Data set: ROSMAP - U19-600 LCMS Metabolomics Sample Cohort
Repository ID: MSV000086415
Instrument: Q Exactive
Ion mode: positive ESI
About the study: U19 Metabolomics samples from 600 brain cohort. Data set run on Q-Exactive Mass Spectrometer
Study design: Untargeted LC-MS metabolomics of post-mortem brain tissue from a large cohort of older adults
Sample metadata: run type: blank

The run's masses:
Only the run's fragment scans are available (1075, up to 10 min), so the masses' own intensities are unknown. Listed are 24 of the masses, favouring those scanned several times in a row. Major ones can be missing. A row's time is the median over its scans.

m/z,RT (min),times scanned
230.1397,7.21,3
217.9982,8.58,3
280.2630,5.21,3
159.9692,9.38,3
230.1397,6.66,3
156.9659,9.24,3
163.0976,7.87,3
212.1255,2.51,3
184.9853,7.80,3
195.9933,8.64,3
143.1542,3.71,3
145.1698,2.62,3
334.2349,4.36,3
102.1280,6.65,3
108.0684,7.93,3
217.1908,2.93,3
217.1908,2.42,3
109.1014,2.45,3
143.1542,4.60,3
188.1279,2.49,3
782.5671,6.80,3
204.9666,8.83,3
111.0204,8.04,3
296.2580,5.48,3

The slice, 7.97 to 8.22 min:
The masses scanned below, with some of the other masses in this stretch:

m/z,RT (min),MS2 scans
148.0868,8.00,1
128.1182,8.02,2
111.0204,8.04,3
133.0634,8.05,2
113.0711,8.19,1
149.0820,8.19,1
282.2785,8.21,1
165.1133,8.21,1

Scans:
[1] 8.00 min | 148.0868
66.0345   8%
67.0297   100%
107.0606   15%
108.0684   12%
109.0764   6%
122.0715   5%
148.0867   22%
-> The ion is C8H10N3+.
Fragment ions: 148.0867 C8H10N3+ (precursor); 122.0715 C6H8N3+ (loss of C2H2); 109.0764 C6H9N2+ (loss of C2HN); 108.0684 C6H8N2+•; 107.0606 C6H7N2+ (loss of C2H3N); 67.0297 C3H3N2+ (loss of C5H7N); 66.0345 C4H4N+ (loss of C4H6N2)
Structure candidates for C8H9N3 [M+H]+, most likely first: 5,7-dimethylimidazo[1,2-a]pyrimidine, Cc1cc(C)n2ccnc2n1 0.19; something else 0.81

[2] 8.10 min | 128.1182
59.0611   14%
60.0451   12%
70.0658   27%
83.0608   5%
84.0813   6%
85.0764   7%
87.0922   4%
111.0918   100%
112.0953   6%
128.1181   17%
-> The ion is C6H14N3+.
Fragment ions: 128.1181 C6H14N3+ (precursor); 111.0918 C6H11N2+ (loss of NH3); 87.0922 C4H11N2+ (loss of C2H3N); 85.0764 C4H9N2+ (loss of C2H5N); 84.0813 C5H10N+ (loss of CH4N2); 83.0608 C4H7N2+ (loss of C2H7N); 70.0658 C4H8N+ (loss of C2H6N2); 59.0611 C2H7N2+ (loss of C4H7N)
Structure candidates for C6H13N3 [M+H]+, most likely first: 2-(2-methyl-4,5-dihydroimidazol-1-yl)ethanamine, CC1=NCCN1CCN 0.10; something else 0.90

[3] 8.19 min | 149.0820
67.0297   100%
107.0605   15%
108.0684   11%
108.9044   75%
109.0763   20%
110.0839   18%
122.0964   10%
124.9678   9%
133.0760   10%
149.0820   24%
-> The ion is C7H9N4+.
Fragment ions: 149.0820 C7H9N4+ (precursor); 109.0763 C6H9N2+ (loss of CN2); 108.0684 C6H8N2+•; 107.0605 C6H7N2+ (loss of CH2N2); 67.0297 C3H3N2+ (loss of C4H6N2)
Structure candidates for C7H8N4 [M+H]+, most likely first: (2,6-dimethylpyrimidin-4-yl)cyanamide, Cc1cc(NC#N)nc(C)n1 0.16; Cc1nc(C)nc(CC#N)n1 (in silico) 0.05; something else 0.79

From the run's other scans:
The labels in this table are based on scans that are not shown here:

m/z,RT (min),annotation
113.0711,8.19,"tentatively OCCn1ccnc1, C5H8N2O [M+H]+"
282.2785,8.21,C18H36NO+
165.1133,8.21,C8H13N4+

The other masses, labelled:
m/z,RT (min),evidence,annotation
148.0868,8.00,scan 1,C8H10N3+
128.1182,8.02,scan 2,C6H14N3+
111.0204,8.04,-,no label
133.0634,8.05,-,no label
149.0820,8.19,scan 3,C7H9N4+